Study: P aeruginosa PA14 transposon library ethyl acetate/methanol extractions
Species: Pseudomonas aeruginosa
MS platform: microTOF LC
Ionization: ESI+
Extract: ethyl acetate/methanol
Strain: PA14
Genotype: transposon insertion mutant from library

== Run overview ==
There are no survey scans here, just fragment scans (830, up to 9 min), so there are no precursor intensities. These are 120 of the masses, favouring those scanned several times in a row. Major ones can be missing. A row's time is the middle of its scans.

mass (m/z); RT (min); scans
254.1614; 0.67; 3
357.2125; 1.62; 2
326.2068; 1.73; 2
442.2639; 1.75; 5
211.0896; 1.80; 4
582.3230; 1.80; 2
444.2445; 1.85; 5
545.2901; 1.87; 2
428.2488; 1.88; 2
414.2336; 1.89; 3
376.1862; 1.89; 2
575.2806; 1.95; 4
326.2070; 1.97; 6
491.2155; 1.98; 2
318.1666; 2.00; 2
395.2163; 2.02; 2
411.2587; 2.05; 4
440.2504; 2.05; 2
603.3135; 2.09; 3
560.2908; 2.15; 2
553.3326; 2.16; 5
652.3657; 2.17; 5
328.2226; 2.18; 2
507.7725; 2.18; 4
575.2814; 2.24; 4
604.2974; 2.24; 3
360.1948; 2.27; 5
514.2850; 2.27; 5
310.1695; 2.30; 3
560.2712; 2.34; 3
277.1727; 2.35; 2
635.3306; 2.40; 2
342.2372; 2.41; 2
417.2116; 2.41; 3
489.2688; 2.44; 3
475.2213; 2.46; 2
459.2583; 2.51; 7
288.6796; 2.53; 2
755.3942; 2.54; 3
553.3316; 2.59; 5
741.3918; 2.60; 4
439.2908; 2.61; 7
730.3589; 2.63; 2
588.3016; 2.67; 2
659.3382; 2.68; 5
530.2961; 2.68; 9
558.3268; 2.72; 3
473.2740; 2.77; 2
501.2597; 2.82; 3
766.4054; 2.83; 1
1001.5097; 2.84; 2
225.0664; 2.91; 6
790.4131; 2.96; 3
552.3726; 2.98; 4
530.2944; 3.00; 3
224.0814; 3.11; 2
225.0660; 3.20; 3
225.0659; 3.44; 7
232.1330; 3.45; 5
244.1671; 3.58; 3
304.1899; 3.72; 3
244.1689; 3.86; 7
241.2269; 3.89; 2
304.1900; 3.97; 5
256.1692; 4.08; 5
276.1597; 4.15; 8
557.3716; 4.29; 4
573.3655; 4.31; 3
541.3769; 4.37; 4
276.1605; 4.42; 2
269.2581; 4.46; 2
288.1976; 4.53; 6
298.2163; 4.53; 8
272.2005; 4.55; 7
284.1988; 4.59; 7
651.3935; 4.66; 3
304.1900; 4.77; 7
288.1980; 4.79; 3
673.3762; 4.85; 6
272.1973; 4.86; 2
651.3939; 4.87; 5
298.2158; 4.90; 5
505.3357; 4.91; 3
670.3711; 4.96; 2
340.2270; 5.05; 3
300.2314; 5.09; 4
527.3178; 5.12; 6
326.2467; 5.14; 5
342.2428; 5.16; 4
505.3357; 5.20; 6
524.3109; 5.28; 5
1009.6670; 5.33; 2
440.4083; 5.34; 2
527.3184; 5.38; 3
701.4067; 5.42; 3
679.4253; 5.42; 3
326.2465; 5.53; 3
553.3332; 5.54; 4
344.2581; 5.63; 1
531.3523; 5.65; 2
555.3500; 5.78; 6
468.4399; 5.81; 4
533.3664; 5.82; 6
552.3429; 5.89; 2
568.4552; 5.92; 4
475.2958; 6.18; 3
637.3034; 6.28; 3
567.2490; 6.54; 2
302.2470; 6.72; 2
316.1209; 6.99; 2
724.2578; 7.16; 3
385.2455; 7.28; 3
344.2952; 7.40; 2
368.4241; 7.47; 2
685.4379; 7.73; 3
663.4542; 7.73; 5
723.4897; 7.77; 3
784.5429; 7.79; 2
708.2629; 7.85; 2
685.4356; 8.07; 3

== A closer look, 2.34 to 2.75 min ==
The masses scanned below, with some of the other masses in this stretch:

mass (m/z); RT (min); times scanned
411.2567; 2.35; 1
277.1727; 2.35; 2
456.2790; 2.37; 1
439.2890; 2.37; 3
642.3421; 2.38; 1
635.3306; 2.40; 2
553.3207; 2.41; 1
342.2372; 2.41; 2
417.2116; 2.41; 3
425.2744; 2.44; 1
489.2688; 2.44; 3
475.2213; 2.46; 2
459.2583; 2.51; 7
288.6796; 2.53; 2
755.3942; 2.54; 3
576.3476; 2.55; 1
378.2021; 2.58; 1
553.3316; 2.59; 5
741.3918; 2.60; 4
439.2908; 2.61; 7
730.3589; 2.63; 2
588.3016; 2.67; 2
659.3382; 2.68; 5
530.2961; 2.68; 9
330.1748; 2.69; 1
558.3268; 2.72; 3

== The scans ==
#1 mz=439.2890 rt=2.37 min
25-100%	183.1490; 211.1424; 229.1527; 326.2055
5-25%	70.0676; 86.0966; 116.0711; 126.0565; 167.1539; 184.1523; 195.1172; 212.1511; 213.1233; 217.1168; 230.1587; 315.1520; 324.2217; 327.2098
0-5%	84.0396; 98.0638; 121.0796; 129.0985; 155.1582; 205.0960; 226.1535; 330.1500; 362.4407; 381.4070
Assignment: Likely formula C22H38N4O5 ([M+H]+, ion C22H39N4O5+). (p = 0.95). Class: Polypeptides.
Peak formulas, by exact mass:
  326.2055 = C16H28N3O4+
  229.1527 = C11H21N2O3+
  217.1168 = C9H17N2O4+
  213.1233 = C10H17N2O3+
  195.1172 = C15H15+
  183.1490 = C10H19N2O+
  167.1539 = C10H19N2+
  126.0565 = C6H8NO2+
  116.0711 = C5H10NO2+
  86.0966 = C5H12N+
Structure candidates for C22H38N4O5 [M+H]+, most likely first:
  CC(C)CC(N)C(=O)N1CCCC1C(=O)N1CCCC1C(=O)NC(CC(C)C)C(=O)O, p=0.09
  CCC(C)C(N)C(=O)N1CCCC1C(=O)N1CCCC1C(=O)NC(CC(C)C)C(=O)O (in silico), p=0.07
  CCC(C)C(NC(=O)C1CCCN1C(=O)C1CCCN1C(=O)C(N)CC(C)C)C(=O)O (in silico), p=0.04
  CCC(C)C(N)C(=O)N1CCCC1C(=O)N1CCCC1C(=O)NC(C(=O)O)C(C)CC (in silico), p=0.04
  something else, p=0.76

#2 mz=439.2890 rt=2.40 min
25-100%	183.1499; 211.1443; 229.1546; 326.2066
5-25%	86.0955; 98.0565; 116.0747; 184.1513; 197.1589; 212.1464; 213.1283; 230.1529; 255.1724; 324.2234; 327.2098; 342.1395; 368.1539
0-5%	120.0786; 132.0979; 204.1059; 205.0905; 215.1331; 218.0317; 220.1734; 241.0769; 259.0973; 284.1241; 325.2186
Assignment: Likely formula C22H38N4O5 ([M+H]+, ion C22H39N4O5+). (p = 0.95). Class: Polypeptides.
Peak formulas, by exact mass:
  326.2066 = C16H28N3O4+
  284.1241 = C12H18N3O5+
  255.1724 = C13H23N2O3+
  230.1529 = C15H20NO+
  229.1546 = C11H21N2O3+
  213.1283 = C15H17O+
  211.1443 = C11H19N2O2+
  183.1499 = C10H19N2O+
  86.0955 = C5H12N+
Structure candidates for C22H38N4O5 [M+H]+, most likely first:
  CC(C)CC(N)C(=O)N1CCCC1C(=O)N1CCCC1C(=O)NC(CC(C)C)C(=O)O, p=0.09
  CCC(C)C(N)C(=O)N1CCCC1C(=O)N1CCCC1C(=O)NC(CC(C)C)C(=O)O (in silico), p=0.07
  CCC(C)C(NC(=O)C1CCCN1C(=O)C1CCCN1C(=O)C(N)CC(C)C)C(=O)O (in silico), p=0.04
  CCC(C)C(N)C(=O)N1CCCC1C(=O)N1CCCC1C(=O)NC(C(=O)O)C(C)CC (in silico), p=0.04
  something else, p=0.76

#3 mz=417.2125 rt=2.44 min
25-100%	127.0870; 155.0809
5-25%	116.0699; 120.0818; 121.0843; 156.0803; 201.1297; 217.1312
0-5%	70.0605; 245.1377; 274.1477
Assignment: Likely formula C21H28N4O5 ([M+H]+, ion C21H29N4O5+). (p = 0.95). Class: Polypeptides.
Peak formulas, by exact mass:
  201.1297 = C14H17O+
  156.0803 = C11H10N+
  155.0809 = C7H11N2O2+
  127.0870 = C6H11N2O+
  120.0818 = C8H10N+
  116.0699 = C5H10NO2+
Structure candidates for C21H28N4O5 [M+H]+, most likely first:
  NCC(=O)N1CCCC1C(=O)NC(Cc1ccccc1)C(=O)N1CCCC1C(=O)O (in silico), p=0.18
  something else, p=0.82

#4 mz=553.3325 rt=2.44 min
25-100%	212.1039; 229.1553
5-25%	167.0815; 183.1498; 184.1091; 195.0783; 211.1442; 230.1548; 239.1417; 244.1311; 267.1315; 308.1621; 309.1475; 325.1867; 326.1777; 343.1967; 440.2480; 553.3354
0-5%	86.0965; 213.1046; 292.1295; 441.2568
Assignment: Likely formula C26H44N6O7 ([M+H]+, ion C26H45N6O7+). (p = 0.99).
Peak formulas, by exact mass:
  553.3354 = C26H45N6O7+ (precursor)
  440.2480 = C20H34N5O6+
  309.1475 = C15H21N2O5+
  308.1621 = C15H22N3O4+
  292.1295 = C14H18N3O4+
  230.1548 = C15H20NO+
  229.1553 = C11H21N2O3+
  212.1039 = C9H14N3O3+
  211.1442 = C11H19N2O2+
  184.1091 = C8H14N3O2+
  183.1498 = C10H19N2O+
  167.0815 = C8H11N2O2+

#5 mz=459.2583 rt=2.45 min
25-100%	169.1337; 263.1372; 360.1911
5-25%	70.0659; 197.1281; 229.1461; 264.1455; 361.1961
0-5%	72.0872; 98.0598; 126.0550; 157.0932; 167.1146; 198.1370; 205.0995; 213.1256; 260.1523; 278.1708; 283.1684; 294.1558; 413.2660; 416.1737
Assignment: Likely formula C24H34N4O5 ([M+H]+, ion C24H35N4O5+). (p = 0.95). Class: Polypeptides.
Peak formulas, by exact mass:
  360.1911 = C19H26N3O4+
  229.1461 = C13H17N4+
  197.1281 = C10H17N2O2+
  169.1337 = C9H17N2O+
  126.0550 = C6H8NO2+
  70.0659 = C4H8N+
Structure candidates for C24H34N4O5 [M+H]+, most likely first:
  CC(C)C(N)C(=O)N1CCCC1C(=O)N1CCCC1C(=O)NC(Cc1ccccc1)C(=O)O (in silico), p=0.23
  something else, p=0.77

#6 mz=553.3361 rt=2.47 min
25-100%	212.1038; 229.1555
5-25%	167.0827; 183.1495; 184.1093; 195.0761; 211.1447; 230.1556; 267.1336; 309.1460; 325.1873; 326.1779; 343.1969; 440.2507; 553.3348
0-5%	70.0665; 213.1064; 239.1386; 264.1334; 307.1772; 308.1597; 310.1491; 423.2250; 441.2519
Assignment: Likely formula C26H44N6O7 ([M+H]+, ion C26H45N6O7+). (p = 1.00).
Peak formulas, by exact mass:
  553.3348 = C26H45N6O7+ (precursor)
  325.1873 = C15H25N4O4+
  309.1460 = C15H21N2O5+
  239.1386 = C12H19N2O3+
  230.1556 = C15H20NO+
  229.1555 = C11H21N2O3+
  212.1038 = C9H14N3O3+
  211.1447 = C11H19N2O2+
  195.0761 = C9H11N2O3+
  183.1495 = C10H19N2O+
  167.0827 = C8H11N2O2+

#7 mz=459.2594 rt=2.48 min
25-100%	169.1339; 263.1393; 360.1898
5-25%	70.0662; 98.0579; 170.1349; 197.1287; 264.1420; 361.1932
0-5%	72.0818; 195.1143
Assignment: Likely formula C24H34N4O5 ([M+H]+, ion C24H35N4O5+). (p = 0.98). Class: Polypeptides.
Peak formulas, by exact mass:
  360.1898 = C19H26N3O4+
  263.1393 = C14H19N2O3+
  197.1287 = C10H17N2O2+
  169.1339 = C9H17N2O+
  72.0818 = C4H10N+
  70.0662 = C4H8N+
Structure candidates for C24H34N4O5 [M+H]+, most likely first:
  CC(C)C(N)C(=O)N1CCCC1C(=O)N1CCCC1C(=O)NC(Cc1ccccc1)C(=O)O (in silico), p=0.23
  something else, p=0.77

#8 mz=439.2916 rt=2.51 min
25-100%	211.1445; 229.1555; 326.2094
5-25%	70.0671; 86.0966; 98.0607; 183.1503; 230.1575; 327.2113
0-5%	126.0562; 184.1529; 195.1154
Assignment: Likely formula C22H38N4O5 ([M+H]+, ion C22H39N4O5+). (p = 1.00). Class: Polypeptides.
Peak formulas, by exact mass:
  229.1555 = C11H21N2O3+
  211.1445 = C11H19N2O2+
  183.1503 = C10H19N2O+
  98.0607 = C5H8NO+
  86.0966 = C5H12N+
Structure candidates for C22H38N4O5 [M+H]+, most likely first:
  CC(C)CC(N)C(=O)N1CCCC1C(=O)N1CCCC1C(=O)NC(CC(C)C)C(=O)O, p=0.13
  CCC(C)C(N)C(=O)N1CCCC1C(=O)N1CCCC1C(=O)NC(CC(C)C)C(=O)O (in silico), p=0.06
  CCC(C)C(N)C(=O)N1CCCC1C(=O)N1CCCC1C(=O)NC(C(=O)O)C(C)CC (in silico), p=0.05
  CCC(C)C(NC(=O)C1CCCN1C(=O)C1CCCN1C(=O)C(N)CC(C)C)C(=O)O (in silico), p=0.04
  something else, p=0.72

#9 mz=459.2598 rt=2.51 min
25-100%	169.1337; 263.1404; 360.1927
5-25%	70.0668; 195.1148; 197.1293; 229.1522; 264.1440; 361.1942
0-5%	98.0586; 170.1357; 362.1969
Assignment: Likely formula C24H34N4O5 ([M+H]+, ion C24H35N4O5+). (p = 0.99). Class: Polypeptides.
Peak formulas, by exact mass:
  360.1927 = C19H26N3O4+
  229.1522 = C11H21N2O3+
  197.1293 = C10H17N2O2+
  169.1337 = C9H17N2O+
  70.0668 = C4H8N+
Structure candidates for C24H34N4O5 [M+H]+, most likely first:
  CC(C)C(N)C(=O)N1CCCC1C(=O)N1CCCC1C(=O)NC(Cc1ccccc1)C(=O)O (in silico), p=0.23
  something else, p=0.77

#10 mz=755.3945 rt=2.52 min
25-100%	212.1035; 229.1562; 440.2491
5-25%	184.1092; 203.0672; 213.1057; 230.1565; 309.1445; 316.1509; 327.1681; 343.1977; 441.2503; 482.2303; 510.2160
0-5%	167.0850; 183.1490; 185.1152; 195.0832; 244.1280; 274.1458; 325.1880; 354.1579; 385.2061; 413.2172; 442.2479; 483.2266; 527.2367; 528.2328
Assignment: Likely formula C33H54N8O12 ([M+H]+, ion C33H55N8O12+). (p = 0.96).
Peak formulas, by exact mass:
  230.1565 = C15H20NO+
  212.1035 = C9H14N3O3+
  184.1092 = C8H14N3O2+
  183.1490 = C10H19N2O+
  167.0850 = C13H11+

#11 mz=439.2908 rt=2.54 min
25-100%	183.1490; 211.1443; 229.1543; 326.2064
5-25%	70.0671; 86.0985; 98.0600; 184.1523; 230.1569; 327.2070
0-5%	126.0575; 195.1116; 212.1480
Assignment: Likely formula C22H38N4O5 ([M+H]+, ion C22H39N4O5+). (p = 1.00). Class: Polypeptides.
Peak formulas, by exact mass:
  326.2064 = C16H28N3O4+
  229.1543 = C11H21N2O3+
  211.1443 = C11H19N2O2+
  183.1490 = C10H19N2O+
  98.0600 = C5H8NO+
Structure candidates for C22H38N4O5 [M+H]+, most likely first:
  CC(C)CC(N)C(=O)N1CCCC1C(=O)N1CCCC1C(=O)NC(CC(C)C)C(=O)O, p=0.13
  CCC(C)C(N)C(=O)N1CCCC1C(=O)N1CCCC1C(=O)NC(CC(C)C)C(=O)O (in silico), p=0.06
  CCC(C)C(N)C(=O)N1CCCC1C(=O)N1CCCC1C(=O)NC(C(=O)O)C(C)CC (in silico), p=0.05
  CCC(C)C(NC(=O)C1CCCN1C(=O)C1CCCN1C(=O)C(N)CC(C)C)C(=O)O (in silico), p=0.04
  something else, p=0.72

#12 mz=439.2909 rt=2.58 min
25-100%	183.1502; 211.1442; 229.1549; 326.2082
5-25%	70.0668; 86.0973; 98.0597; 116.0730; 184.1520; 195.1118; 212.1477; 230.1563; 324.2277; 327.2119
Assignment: Likely formula C22H38N4O5 ([M+H]+, ion C22H39N4O5+). (p = 0.97). Class: Polypeptides.
Peak formulas, by exact mass:
  324.2277 = C17H30N3O3+
  229.1549 = C11H21N2O3+
  211.1442 = C11H19N2O2+
  195.1118 = C10H15N2O2+
  183.1502 = C10H19N2O+
  98.0597 = C5H8NO+
  86.0973 = C5H12N+
  70.0668 = C4H8N+
Structure candidates for C22H38N4O5 [M+H]+, most likely first:
  CC(C)CC(N)C(=O)N1CCCC1C(=O)N1CCCC1C(=O)NC(CC(C)C)C(=O)O, p=0.09
  CCC(C)C(N)C(=O)N1CCCC1C(=O)N1CCCC1C(=O)NC(CC(C)C)C(=O)O (in silico), p=0.07
  CCC(C)C(NC(=O)C1CCCN1C(=O)C1CCCN1C(=O)C(N)CC(C)C)C(=O)O (in silico), p=0.04
  CCC(C)C(N)C(=O)N1CCCC1C(=O)N1CCCC1C(=O)NC(C(=O)O)C(C)CC (in silico), p=0.04
  something else, p=0.76

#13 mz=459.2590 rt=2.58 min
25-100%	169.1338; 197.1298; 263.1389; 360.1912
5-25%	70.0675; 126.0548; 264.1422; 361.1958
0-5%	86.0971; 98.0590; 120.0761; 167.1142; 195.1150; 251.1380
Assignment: Likely formula C24H34N4O5 ([M+H]+, ion C24H35N4O5+). (p = 0.98). Class: Polypeptides.
Peak formulas, by exact mass:
  360.1912 = C19H26N3O4+
  263.1389 = C14H19N2O3+
  197.1298 = C10H17N2O2+
  169.1338 = C9H17N2O+
  167.1142 = C4H15N4O3+
  126.0548 = C6H8NO2+
Structure candidates for C24H34N4O5 [M+H]+, most likely first:
  CC(C)C(N)C(=O)N1CCCC1C(=O)N1CCCC1C(=O)NC(Cc1ccccc1)C(=O)O (in silico), p=0.23
  something else, p=0.77

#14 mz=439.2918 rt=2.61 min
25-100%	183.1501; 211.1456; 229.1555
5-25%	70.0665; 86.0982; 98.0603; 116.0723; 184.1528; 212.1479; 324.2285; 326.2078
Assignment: Likely formula C22H38N4O5 ([M+H]+, ion C22H39N4O5+). (p = 0.98). Class: Polypeptides.
Peak formulas, by exact mass:
  324.2285 = C17H30N3O3+
  229.1555 = C11H21N2O3+
  183.1501 = C10H19N2O+
  116.0723 = C5H10NO2+
  98.0603 = C5H8NO+
  86.0982 = C5H12N+
  70.0665 = C4H8N+
Structure candidates for C22H38N4O5 [M+H]+, most likely first:
  CC(C)CC(N)C(=O)N1CCCC1C(=O)NC(CC(C)C)C(=O)N1CCCC1C(=O)O (in silico), p=0.07
  CCC(C)C(N)C(=O)N1CCCC1C(=O)NC(CC(C)C)C(=O)N1CCCC1C(=O)O (in silico), p=0.04
  CCC(C)C(NC(=O)C1CCCN1C(=O)C(N)CC(C)C)C(=O)N1CCCC1C(=O)O (in silico), p=0.03
  something else, p=0.86

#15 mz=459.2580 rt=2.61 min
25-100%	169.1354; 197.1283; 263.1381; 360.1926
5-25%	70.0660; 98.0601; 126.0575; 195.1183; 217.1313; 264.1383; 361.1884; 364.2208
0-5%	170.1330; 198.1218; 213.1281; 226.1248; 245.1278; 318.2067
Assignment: Likely formula C24H34N4O5 ([M+H]+, ion C24H35N4O5+). (p = 0.97). Class: Polypeptides.
Peak formulas, by exact mass:
  364.2208 = C19H30N3O4+
  360.1926 = C19H26N3O4+
  264.1383 = C18H18NO+
  263.1381 = C14H19N2O3+
  197.1283 = C10H17N2O2+
  195.1183 = C15H15+
  169.1354 = C9H17N2O+
  98.0601 = C5H8NO+
  70.0660 = C4H8N+
Structure candidates for C24H34N4O5 [M+H]+, most likely first:
  CC(C)C(N)C(=O)N1CCCC1C(=O)N1CCCC1C(=O)NC(Cc1ccccc1)C(=O)O (in silico), p=0.23
  something else, p=0.77

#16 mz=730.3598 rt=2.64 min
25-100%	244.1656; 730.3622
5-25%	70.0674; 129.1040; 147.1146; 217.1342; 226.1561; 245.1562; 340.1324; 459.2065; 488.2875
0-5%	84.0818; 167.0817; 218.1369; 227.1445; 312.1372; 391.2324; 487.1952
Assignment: Likely formula C35H51N7O8S ([M+H]+, ion C35H52N7O8S+). (p = 0.98). Class: Polypeptides.
Peak formulas, by exact mass:
  730.3622 = C35H52N7O8S+ (precursor)
  244.1656 = C11H22N3O3+
  226.1561 = C11H20N3O2+
  217.1342 = C13H17N2O+
  167.0817 = C8H11N2O2+
  147.1146 = C6H15N2O2+
  129.1040 = C6H13N2O+
Structure candidates for C35H51N7O8S [M+H]+, most likely first:
  CSCCC(NC(=O)C1CCC(=O)N1)C(=O)N1CCCC1C(=O)NC(Cc1ccccc1)C(=O)N1CCCC1C(=O)NC(CCCCN)C(=O)O (in silico), p=0.22
  something else, p=0.78

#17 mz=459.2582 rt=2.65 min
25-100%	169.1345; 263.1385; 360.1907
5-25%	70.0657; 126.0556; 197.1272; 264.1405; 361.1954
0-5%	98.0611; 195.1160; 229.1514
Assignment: Likely formula C24H34N4O5 ([M+H]+, ion C24H35N4O5+). (p = 0.98). Class: Polypeptides.
Peak formulas, by exact mass:
  360.1907 = C19H26N3O4+
  263.1385 = C14H19N2O3+
  197.1272 = C10H17N2O2+
  195.1160 = C15H15+
  169.1345 = C9H17N2O+
  126.0556 = C6H8NO2+
  98.0611 = C5H8NO+
  70.0657 = C4H8N+
Structure candidates for C24H34N4O5 [M+H]+, most likely first:
  CC(C)C(N)C(=O)N1CCCC1C(=O)N1CCCC1C(=O)NC(Cc1ccccc1)C(=O)O (in silico), p=0.23
  something else, p=0.77

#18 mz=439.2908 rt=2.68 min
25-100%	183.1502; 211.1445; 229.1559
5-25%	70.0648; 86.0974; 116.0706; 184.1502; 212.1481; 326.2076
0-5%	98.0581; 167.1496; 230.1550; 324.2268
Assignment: Likely formula C22H38N4O5 ([M+H]+, ion C22H39N4O5+). (p = 0.98). Class: Polypeptides.
Peak formulas, by exact mass:
  324.2268 = C17H30N3O3+
  230.1550 = C15H20NO+
  229.1559 = C11H21N2O3+
  211.1445 = C11H19N2O2+
  183.1502 = C10H19N2O+
  116.0706 = C5H10NO2+
  86.0974 = C5H12N+
  70.0648 = C4H8N+
Structure candidates for C22H38N4O5 [M+H]+, most likely first:
  CC(C)CC(N)C(=O)N1CCCC1C(=O)NC(CC(C)C)C(=O)N1CCCC1C(=O)O (in silico), p=0.07
  CCC(C)C(N)C(=O)N1CCCC1C(=O)NC(CC(C)C)C(=O)N1CCCC1C(=O)O (in silico), p=0.04
  CCC(C)C(NC(=O)C1CCCN1C(=O)C(N)CC(C)C)C(=O)N1CCCC1C(=O)O (in silico), p=0.03
  something else, p=0.86

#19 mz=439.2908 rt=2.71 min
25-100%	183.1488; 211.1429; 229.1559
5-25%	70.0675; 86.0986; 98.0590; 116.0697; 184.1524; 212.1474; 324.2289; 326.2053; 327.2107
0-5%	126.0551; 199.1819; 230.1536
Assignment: Likely formula C22H38N4O5 ([M+H]+, ion C22H39N4O5+). (p = 0.96). Class: Polypeptides.
Peak formulas, by exact mass:
  326.2053 = C16H28N3O4+
  324.2289 = C17H30N3O3+
  230.1536 = C15H20NO+
  229.1559 = C11H21N2O3+
  211.1429 = C11H19N2O2+
  199.1819 = C11H23N2O+
  183.1488 = C10H19N2O+
  116.0697 = C5H10NO2+
  98.0590 = C5H8NO+
Structure candidates for C22H38N4O5 [M+H]+, most likely first:
  CC(C)CC(N)C(=O)N1CCCC1C(=O)NC(CC(C)C)C(=O)N1CCCC1C(=O)O (in silico), p=0.07
  CCC(C)C(N)C(=O)N1CCCC1C(=O)NC(CC(C)C)C(=O)N1CCCC1C(=O)O (in silico), p=0.04
  CCC(C)C(NC(=O)C1CCCN1C(=O)C(N)CC(C)C)C(=O)N1CCCC1C(=O)O (in silico), p=0.03
  something else, p=0.86

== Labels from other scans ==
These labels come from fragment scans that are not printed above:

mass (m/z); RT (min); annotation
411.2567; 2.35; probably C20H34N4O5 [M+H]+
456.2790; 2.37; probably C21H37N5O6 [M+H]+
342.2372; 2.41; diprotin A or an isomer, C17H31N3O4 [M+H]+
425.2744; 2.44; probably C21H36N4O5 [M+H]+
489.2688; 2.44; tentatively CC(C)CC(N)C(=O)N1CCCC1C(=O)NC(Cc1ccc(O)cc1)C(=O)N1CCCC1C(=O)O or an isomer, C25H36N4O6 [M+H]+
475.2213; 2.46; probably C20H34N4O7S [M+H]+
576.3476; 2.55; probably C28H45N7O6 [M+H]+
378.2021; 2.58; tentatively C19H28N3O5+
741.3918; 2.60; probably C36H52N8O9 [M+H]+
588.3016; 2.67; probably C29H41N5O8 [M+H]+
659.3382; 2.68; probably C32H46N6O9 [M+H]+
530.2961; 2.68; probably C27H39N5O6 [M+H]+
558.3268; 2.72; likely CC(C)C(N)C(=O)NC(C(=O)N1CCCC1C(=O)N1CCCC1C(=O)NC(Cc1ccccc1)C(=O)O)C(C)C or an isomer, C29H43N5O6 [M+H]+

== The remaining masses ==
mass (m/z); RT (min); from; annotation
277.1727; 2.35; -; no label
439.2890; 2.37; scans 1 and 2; probably C22H38N4O5 [M+H]+
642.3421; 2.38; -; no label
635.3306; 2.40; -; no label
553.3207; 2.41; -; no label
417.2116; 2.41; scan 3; probably C21H28N4O5 [M+H]+
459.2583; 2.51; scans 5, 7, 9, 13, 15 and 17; probably C24H34N4O5 [M+H]+
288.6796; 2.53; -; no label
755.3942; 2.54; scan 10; probably C33H54N8O12 [M+H]+
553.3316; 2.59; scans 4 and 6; probably C26H44N6O7 [M+H]+
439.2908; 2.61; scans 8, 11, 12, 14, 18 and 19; probably C22H38N4O5 [M+H]+
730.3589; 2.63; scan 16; probably C35H51N7O8S [M+H]+
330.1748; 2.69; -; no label